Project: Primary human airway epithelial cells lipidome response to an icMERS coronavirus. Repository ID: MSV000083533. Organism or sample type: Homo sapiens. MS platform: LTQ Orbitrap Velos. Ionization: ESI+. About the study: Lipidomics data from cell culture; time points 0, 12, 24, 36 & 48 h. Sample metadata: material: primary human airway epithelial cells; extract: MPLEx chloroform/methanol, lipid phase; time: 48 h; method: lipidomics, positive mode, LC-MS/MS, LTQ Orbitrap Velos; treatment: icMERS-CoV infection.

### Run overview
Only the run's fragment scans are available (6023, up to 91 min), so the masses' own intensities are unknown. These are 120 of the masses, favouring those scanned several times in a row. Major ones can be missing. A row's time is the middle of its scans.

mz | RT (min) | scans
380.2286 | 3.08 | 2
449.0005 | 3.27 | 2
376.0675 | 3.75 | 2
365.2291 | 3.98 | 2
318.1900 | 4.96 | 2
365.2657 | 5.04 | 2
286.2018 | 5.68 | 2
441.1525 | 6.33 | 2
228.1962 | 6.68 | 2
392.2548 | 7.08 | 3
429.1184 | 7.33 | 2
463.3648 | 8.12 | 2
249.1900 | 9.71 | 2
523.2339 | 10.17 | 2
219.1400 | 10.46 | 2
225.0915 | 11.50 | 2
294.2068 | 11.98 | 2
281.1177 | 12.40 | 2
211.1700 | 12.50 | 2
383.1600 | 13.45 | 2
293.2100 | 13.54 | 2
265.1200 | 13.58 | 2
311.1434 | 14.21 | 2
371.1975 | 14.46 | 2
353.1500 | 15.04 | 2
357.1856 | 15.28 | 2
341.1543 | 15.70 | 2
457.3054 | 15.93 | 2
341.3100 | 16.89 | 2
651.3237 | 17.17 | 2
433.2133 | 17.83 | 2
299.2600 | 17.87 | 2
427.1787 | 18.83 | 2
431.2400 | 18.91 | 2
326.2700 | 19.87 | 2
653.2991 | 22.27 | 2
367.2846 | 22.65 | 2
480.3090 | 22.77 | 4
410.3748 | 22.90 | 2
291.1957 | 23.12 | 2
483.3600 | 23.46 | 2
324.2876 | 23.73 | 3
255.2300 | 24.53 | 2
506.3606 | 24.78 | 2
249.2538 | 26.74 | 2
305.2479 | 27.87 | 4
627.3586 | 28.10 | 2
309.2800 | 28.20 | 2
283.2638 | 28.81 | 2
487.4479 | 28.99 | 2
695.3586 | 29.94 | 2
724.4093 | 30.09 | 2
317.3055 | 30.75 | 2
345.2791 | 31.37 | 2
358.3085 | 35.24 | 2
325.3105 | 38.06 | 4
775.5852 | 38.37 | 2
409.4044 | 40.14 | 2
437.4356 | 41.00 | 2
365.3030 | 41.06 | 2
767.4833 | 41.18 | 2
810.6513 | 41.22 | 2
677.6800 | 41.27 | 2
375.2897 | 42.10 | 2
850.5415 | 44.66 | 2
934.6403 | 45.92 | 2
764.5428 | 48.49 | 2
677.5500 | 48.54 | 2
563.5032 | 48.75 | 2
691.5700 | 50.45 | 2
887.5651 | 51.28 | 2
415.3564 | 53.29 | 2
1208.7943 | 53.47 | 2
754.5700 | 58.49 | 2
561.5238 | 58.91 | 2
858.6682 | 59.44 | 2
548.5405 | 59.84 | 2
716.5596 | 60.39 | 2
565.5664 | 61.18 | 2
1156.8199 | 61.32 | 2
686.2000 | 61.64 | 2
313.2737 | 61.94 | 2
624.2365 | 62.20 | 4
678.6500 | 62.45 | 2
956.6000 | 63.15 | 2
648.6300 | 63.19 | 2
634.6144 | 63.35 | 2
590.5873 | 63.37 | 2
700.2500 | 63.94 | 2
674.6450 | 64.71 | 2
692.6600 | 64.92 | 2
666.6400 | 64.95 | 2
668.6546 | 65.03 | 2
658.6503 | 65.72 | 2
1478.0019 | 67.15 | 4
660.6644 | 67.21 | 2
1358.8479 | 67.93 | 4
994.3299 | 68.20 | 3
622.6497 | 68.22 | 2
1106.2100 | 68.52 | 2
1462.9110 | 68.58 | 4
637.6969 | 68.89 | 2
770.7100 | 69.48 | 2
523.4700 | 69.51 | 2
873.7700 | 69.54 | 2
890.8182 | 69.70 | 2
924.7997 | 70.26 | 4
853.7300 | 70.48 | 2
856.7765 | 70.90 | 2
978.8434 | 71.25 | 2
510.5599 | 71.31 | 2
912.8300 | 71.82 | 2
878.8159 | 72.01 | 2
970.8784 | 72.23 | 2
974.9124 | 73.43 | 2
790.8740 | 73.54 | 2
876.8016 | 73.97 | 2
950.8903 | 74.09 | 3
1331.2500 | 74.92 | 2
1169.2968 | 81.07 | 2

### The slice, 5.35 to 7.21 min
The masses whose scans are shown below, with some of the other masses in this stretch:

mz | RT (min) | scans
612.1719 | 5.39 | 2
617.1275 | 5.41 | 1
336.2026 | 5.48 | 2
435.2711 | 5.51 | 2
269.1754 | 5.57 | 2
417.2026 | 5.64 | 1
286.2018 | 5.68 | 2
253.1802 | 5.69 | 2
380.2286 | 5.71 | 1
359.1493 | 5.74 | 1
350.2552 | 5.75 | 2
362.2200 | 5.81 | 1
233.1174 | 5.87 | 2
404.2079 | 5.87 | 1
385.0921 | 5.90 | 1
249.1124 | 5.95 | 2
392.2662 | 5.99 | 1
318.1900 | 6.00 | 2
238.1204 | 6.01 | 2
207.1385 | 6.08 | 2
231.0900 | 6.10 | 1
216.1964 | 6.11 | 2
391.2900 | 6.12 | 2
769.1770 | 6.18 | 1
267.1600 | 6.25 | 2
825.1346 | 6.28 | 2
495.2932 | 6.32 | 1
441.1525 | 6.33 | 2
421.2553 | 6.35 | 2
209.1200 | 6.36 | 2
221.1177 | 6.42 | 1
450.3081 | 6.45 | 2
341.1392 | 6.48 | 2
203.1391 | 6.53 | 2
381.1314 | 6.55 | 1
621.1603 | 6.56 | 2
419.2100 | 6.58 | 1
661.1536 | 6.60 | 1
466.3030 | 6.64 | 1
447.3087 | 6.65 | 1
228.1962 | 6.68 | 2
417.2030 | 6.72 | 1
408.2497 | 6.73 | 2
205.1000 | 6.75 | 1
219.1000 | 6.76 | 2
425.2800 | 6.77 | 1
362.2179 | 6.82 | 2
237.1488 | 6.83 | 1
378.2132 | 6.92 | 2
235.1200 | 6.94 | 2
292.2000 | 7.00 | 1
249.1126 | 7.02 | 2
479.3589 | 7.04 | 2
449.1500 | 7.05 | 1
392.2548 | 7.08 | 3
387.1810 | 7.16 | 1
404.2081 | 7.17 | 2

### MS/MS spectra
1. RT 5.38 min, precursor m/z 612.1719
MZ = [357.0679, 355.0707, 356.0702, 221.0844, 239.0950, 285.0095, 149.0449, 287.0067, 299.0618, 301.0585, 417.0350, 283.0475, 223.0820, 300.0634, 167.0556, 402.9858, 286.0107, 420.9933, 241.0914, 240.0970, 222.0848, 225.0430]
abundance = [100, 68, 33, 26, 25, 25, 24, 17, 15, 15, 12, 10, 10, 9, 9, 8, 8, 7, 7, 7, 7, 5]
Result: Tentative composition C30H30NO13+. This ion alone may not settle the call.
Peak assignments: 149.0449 C5H9O5+; 167.0556 C5H11O6+; 221.0844 C15H11NO+•; 223.0820 C8H15O7+; 239.0950 C15H13NO2+•; 241.0914 C8H17O8+; 285.0095 C7H9O12+; 299.0618 C9H15O11+; 301.0585 C15H11NO6+•; 355.0707 C18H13NO7+•; 356.0702 C22H12O5+•; 357.0679 C11H17O13+; 417.0350 C18H11NO11+•

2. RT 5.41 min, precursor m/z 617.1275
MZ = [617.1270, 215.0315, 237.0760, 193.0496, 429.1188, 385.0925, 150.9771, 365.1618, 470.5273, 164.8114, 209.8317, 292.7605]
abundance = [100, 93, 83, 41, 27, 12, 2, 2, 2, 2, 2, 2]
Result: Tentatively O=C(O)c1ccc(C(=O)OCCOC(=O)c2ccc(C(=O)OCCOC(=O)c3ccc(C(=O)OCCO)cc3)cc2)cc1 (C30H26O13, [M+Na]+).
Ranked candidates for C30H26O13 [M+Na]+: O=C(O)c1ccc(C(=O)OCCOC(=O)c2ccc(C(=O)OCCOC(=O)c3ccc(C(=O)OCCO)cc3)cc2)cc1 0.68; something else 0.32
Peak assignments: 193.0496 C10H9O4+; 215.0315 C10H8NaO4+; 237.0760 C12H13O5+; 385.0925 C20H17O8+; 617.1270 C30H26NaO13+ precursor

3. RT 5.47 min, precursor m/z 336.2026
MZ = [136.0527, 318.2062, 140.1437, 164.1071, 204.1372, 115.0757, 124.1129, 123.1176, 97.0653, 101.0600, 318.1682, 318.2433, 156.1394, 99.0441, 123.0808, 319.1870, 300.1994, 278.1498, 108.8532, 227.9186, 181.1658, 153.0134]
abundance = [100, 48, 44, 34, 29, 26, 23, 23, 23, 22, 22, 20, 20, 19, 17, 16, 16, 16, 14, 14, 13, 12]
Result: Tentative composition C15H30NO7+. The call may need more than this one scan.
Peak assignments: 97.0653 C6H9O+; 99.0441 C5H7O2+; 101.0600 C5H9O2+; 115.0757 C6H11O2+; 123.0808 C8H11O+; 123.1176 C9H15+; 136.0527 C8H8O2+•; 156.1394 C9H18NO+; 164.1071 C10H14NO+

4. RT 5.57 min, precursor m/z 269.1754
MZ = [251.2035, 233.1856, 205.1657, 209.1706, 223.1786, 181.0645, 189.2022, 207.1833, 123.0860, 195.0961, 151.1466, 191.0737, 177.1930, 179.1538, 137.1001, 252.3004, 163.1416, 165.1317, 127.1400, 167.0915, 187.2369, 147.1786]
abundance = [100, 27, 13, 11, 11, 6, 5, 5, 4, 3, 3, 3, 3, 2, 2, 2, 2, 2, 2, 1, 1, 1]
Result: Ion formula C15H25O4+; adduct and structure open. This scan alone may not settle the call. Some main peaks are unassigned, so the spectrum may be mixed.

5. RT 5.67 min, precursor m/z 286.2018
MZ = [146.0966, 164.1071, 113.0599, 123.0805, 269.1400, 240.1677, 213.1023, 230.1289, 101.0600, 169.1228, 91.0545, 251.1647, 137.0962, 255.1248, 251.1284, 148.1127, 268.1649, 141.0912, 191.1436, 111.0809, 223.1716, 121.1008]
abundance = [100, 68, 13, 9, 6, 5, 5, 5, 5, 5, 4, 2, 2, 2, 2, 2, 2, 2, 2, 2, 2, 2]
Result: Tentative composition C15H28NO4+.
Peak assignments: 101.0600 C5H9O2+; 113.0599 C6H9O2+; 123.0805 C8H11O+; 146.0966 C10H12N+; 169.1228 C10H17O2+

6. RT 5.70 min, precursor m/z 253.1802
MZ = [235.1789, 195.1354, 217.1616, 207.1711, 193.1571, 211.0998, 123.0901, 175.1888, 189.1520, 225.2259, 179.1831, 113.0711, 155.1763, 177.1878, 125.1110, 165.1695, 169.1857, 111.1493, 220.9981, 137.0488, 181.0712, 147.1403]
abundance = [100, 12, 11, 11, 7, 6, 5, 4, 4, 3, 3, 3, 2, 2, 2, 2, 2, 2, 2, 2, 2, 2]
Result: Ion formula C15H25O3+; adduct and structure open. This scan alone may not settle the call. Some main peaks are unassigned, so the spectrum may be mixed.

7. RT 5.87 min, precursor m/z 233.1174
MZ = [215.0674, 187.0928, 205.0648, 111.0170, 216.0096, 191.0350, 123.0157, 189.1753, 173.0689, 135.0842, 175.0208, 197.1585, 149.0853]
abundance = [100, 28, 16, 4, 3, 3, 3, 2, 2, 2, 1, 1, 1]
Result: Ion formula C14H17O3+; adduct and structure open. This scan alone may not settle the call. Some main peaks are unassigned, so the spectrum may be mixed.

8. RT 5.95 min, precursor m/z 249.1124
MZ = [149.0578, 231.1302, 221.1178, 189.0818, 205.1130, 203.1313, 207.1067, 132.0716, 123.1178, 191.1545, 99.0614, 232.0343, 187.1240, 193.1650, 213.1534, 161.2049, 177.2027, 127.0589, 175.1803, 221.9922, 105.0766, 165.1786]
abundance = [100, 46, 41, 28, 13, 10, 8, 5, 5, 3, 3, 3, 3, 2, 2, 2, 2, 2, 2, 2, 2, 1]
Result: Ion formula C14H17O4+; adduct and structure open. This scan alone may not settle the call. Some main peaks are unassigned, so the spectrum may be mixed.

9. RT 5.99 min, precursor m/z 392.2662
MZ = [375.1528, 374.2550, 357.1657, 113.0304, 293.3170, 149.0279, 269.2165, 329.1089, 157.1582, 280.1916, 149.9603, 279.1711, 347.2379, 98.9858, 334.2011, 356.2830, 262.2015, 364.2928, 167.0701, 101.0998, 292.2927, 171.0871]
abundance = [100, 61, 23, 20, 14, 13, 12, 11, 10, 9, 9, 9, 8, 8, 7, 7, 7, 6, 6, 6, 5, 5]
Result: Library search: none. No confident formula. Losses from the precursor: H2O to 374.2550. Small ions: 171.0871 C6H11N4O2+.

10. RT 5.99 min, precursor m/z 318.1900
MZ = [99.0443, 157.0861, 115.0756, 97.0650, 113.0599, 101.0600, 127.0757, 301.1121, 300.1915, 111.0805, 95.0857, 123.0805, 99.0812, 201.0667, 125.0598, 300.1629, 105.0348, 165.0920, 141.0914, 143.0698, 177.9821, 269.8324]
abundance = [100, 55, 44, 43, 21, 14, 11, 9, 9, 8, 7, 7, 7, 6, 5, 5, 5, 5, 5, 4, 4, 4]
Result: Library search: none. Ranked ion formulas (unconfirmed): C15H28NO6+ 0.34. Small ions: 127.0757 C7H11O2+, 115.0756 C6H11O2+, 101.0600 C5H9O2+, 99.0812 C6H11O+, 99.0443 C5H7O2+, 95.0857 C7H11+.

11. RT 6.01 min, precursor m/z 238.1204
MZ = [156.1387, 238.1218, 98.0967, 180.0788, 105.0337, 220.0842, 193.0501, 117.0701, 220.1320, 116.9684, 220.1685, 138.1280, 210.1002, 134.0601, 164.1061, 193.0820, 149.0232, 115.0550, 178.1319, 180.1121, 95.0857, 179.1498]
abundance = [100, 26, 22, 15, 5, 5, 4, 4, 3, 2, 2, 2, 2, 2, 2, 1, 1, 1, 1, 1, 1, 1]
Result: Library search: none. Ranked ion formulas (unconfirmed): C9H21NO4P+ 0.41. Small ions: 156.1387 C9H18NO+, 98.0967 C6H12N+.

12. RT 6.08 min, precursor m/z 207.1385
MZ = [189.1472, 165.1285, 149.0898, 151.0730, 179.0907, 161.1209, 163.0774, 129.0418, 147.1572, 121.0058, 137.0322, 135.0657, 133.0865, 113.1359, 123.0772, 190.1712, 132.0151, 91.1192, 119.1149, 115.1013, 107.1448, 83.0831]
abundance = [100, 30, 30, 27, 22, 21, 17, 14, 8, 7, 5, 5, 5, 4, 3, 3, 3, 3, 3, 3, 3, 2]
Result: Ion formula C13H19O2+; adduct and structure open. This scan alone may not settle the call. Some main peaks are unassigned, so the spectrum may be mixed.

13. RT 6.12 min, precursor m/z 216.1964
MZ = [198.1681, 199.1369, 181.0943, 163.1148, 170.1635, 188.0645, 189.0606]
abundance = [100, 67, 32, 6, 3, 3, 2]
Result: Tentative composition C12H26NO2+. This scan alone may not settle the call. Some main peaks are unassigned, so the spectrum may be mixed.

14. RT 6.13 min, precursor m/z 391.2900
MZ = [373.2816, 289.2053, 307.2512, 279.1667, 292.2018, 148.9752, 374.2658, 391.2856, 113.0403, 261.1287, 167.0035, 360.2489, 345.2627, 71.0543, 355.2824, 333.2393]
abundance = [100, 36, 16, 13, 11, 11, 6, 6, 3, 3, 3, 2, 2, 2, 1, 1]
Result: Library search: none. Ranked ion formulas (unconfirmed): C18H39N4O5+ 0.40. Losses from the precursor: H2O to 373.2816.

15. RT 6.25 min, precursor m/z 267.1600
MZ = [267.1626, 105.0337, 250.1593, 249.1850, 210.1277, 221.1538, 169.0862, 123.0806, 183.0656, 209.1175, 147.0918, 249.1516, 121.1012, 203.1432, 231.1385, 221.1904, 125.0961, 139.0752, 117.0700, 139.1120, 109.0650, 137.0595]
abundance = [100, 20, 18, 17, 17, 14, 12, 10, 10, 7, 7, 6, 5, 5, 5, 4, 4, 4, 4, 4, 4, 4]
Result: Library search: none. No confident formula. Losses from the precursor: 2 H2O to 231.1385, CH2O2 to 221.1538, CH2O2 + H2O to 203.1432, C6H10O4 to 121.1012. Small ions: 147.0918 C9H11N2+, 121.1012 C9H13+, 117.0700 C9H9+, 109.0650 C7H9O+.

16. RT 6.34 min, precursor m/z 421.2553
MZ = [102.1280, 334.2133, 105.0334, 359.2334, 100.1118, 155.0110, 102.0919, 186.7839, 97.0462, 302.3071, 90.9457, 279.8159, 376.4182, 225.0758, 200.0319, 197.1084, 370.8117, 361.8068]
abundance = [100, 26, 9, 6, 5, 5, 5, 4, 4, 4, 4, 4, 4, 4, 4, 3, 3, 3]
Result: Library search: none. No confident formula. Small ions: 102.1280 C6H16N+, 100.1118 C6H14N+.

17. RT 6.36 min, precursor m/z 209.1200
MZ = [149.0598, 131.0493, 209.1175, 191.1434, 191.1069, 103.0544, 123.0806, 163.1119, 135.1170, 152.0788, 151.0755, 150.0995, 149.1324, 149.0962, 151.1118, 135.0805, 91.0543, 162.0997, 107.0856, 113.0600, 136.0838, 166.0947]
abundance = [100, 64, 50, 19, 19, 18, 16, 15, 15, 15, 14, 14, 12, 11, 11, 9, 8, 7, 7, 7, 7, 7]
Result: C12H17O3+; most likely C12H16O3 as [M+H]+. No structure assigned.
Peak assignments: 91.0543 C7H7+; 103.0544 C8H7+; 107.0856 C8H11+; 113.0600 C6H9O2+ (loss of C6H8O); 123.0806 C8H11O+ (loss of C4H6O2); 131.0493 C9H7O+; 135.0805 C9H11O+ (loss of C3H6O2); 135.1170 C10H15+ (loss of C2H2O3); 149.0598 C9H9O2+ (loss of C3H8O); 149.0962 C10H13O+ (loss of C2H4O2); 151.0755 C9H11O2+ (loss of C3H6O); 151.1118 C10H15O+ (loss of C2H2O2); 163.1119 C11H15O+ (loss of CH2O2); 191.1069 C12H15O2+ (loss of H2O); 209.1175 C12H17O3+ precursor

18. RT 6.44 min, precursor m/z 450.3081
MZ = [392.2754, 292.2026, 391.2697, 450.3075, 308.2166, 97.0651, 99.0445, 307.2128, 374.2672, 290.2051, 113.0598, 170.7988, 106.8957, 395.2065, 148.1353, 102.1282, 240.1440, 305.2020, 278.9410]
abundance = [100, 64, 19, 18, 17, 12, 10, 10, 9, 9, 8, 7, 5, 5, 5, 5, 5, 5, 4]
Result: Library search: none. No confident formula. Small ions: 102.1282 C6H16N+, 99.0445 C5H7O2+, 97.0651 C6H9O+.

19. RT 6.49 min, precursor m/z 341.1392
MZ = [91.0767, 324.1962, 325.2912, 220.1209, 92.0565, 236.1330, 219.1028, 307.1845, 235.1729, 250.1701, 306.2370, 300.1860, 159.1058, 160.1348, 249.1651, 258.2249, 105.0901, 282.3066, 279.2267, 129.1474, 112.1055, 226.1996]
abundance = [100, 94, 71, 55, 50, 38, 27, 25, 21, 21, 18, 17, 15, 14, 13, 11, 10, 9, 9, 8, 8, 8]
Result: Ion formula C20H21O5+; adduct and structure open. This scan alone may not settle the call. Some main peaks are unassigned, so the spectrum may be mixed.

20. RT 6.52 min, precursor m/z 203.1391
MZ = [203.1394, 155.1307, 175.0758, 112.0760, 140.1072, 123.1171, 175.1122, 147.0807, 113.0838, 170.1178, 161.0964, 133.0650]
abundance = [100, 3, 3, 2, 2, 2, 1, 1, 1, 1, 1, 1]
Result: Tentative composition C9H19N2O3+. This scan alone may not settle the call.

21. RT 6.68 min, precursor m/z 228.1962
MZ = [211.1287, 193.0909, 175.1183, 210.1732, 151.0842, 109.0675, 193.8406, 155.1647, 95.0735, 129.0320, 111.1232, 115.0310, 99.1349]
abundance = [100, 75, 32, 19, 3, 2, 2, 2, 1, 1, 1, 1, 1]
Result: Tentative composition C13H26NO2+. Some main peaks are unassigned, so the spectrum may be mixed.

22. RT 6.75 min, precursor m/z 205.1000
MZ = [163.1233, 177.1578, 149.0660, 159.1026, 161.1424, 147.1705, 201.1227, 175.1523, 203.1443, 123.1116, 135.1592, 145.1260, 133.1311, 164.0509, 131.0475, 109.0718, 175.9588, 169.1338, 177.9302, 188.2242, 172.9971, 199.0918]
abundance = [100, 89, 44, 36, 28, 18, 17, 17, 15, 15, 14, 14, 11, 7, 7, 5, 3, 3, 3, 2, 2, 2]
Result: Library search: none. No confident formula.

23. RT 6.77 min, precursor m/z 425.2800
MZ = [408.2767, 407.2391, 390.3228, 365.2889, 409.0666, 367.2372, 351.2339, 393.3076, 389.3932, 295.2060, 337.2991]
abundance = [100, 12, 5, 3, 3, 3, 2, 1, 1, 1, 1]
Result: Tentative composition C26H37N2O3+.
Peak assignments: 408.2767 C26H36N2O2+•

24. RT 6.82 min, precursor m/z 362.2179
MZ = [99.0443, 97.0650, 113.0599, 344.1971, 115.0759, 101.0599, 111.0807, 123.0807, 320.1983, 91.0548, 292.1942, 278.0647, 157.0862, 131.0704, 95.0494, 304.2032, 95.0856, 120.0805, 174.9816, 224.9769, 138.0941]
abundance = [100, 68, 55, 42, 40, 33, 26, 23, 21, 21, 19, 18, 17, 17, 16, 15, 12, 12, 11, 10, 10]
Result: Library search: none. Ranked ion formulas (unconfirmed): C17H32NO7+ 0.32. Small ions: 123.0807 C8H11O+, 120.0805 C8H10N+, 115.0759 C6H11O2+, 101.0599 C5H9O2+, 99.0443 C5H7O2+, 95.0856 C7H11+, 95.0494 C6H7O+, 91.0548 C7H7+. Often a marker: 91.0548 (benzyl or tropylium); isomers are possible.

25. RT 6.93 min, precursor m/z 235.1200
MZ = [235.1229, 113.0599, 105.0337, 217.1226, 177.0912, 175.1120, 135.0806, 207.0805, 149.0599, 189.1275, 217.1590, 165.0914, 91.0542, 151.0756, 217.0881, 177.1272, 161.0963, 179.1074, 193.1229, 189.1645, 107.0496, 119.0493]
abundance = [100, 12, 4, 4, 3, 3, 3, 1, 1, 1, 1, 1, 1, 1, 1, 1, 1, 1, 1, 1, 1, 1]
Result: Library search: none. No confident formula. Small ions: 91.0542 C7H7+.

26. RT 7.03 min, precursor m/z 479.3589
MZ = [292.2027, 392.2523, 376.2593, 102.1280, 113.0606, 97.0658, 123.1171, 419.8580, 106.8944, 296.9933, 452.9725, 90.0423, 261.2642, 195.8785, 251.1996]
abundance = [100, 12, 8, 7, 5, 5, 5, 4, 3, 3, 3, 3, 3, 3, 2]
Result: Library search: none. Ranked ion formulas (unconfirmed): C26H47N4O4+ 0.13. Small ions: 102.1280 C6H16N+.

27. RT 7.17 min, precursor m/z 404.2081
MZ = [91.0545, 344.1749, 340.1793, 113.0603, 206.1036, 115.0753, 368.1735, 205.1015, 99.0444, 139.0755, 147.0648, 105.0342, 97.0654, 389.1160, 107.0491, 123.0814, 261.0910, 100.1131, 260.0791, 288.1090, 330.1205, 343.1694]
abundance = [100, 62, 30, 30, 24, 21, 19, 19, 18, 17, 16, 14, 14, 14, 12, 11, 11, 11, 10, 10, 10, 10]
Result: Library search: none. No confident formula. Small ions: 123.0814 C8H11O+, 113.0603 C6H9O2+, 100.1131 C6H14N+, 99.0444 C5H7O2+, 97.0654 C6H9O+, 91.0545 C7H7+. Often a marker: 91.0545 (benzyl or tropylium); isomers are possible.

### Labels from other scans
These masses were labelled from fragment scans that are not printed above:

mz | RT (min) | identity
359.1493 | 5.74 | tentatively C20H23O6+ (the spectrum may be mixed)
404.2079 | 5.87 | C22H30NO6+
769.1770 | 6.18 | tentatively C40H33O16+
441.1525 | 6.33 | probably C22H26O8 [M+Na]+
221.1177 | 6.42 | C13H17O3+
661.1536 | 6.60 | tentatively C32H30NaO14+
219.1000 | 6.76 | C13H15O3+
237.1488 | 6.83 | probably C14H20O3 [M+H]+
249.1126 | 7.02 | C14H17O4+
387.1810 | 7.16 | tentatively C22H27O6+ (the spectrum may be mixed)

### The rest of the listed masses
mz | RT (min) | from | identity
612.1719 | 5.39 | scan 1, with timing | probably [M+NH4]+ of the molecule that gives 617.1275 (C30H26O13), usually a lab contaminant
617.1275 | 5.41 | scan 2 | tentatively O=C(O)c1ccc(C(=O)OCCOC(=O)c2ccc(C(=O)OCCOC(=O)c3ccc(C(=O)OCCO)cc3)cc2)cc1, C30H26O13 [M+Na]+, usually a lab contaminant
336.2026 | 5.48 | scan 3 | tentatively C15H30NO7+
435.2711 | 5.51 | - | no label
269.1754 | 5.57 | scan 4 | probably C15H25O4+ (the spectrum may be mixed)
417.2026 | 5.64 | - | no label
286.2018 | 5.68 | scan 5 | tentatively C15H28NO4+
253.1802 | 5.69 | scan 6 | probably C15H25O3+ (the spectrum may be mixed)
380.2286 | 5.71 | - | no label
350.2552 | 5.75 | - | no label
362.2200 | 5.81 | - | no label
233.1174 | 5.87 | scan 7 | probably C14H17O3+ (the spectrum may be mixed)
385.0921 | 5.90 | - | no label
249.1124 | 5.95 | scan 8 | probably C14H17O4+ (the spectrum may be mixed)
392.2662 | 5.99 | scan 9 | no label
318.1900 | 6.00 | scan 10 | no label
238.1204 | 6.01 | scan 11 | no label
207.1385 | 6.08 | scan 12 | probably C13H19O2+ (the spectrum may be mixed)
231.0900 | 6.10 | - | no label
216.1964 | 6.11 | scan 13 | tentatively C12H26NO2+ (the spectrum may be mixed)
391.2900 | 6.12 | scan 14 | no label
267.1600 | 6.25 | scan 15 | no label
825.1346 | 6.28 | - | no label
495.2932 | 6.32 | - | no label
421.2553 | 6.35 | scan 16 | no label
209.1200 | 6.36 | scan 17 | probably C12H16O3 [M+H]+
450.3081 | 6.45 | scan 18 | no label
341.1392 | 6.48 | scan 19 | probably C20H21O5+ (the spectrum may be mixed)
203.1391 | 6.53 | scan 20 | tentatively C9H19N2O3+
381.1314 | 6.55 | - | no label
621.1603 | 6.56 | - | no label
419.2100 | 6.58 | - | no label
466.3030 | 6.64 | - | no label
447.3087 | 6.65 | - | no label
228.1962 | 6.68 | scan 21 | tentatively C13H26NO2+ (the spectrum may be mixed)
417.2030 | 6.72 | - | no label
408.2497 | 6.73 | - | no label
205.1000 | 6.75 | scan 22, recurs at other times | no label (perhaps background, or a peak's tail)
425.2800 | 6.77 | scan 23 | tentatively C26H37N2O3+
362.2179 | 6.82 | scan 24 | no label
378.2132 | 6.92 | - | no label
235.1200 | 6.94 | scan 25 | no label
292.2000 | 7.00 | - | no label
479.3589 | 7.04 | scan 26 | no label
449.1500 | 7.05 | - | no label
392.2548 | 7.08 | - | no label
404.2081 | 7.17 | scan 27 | no label

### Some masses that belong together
- At 5.41 min, 2 masses probably come from one molecule, tentatively O=C(O)c1ccc(C(=O)OCCOC(=O)c2ccc(C(=O)OCCOC(=O)c3ccc(C(=O)OCCO)cc3)cc2)cc1 (C30H26O13), usually a lab contaminant: 617.1275 [M+Na]+ and 612.1719 [M+NH4]+.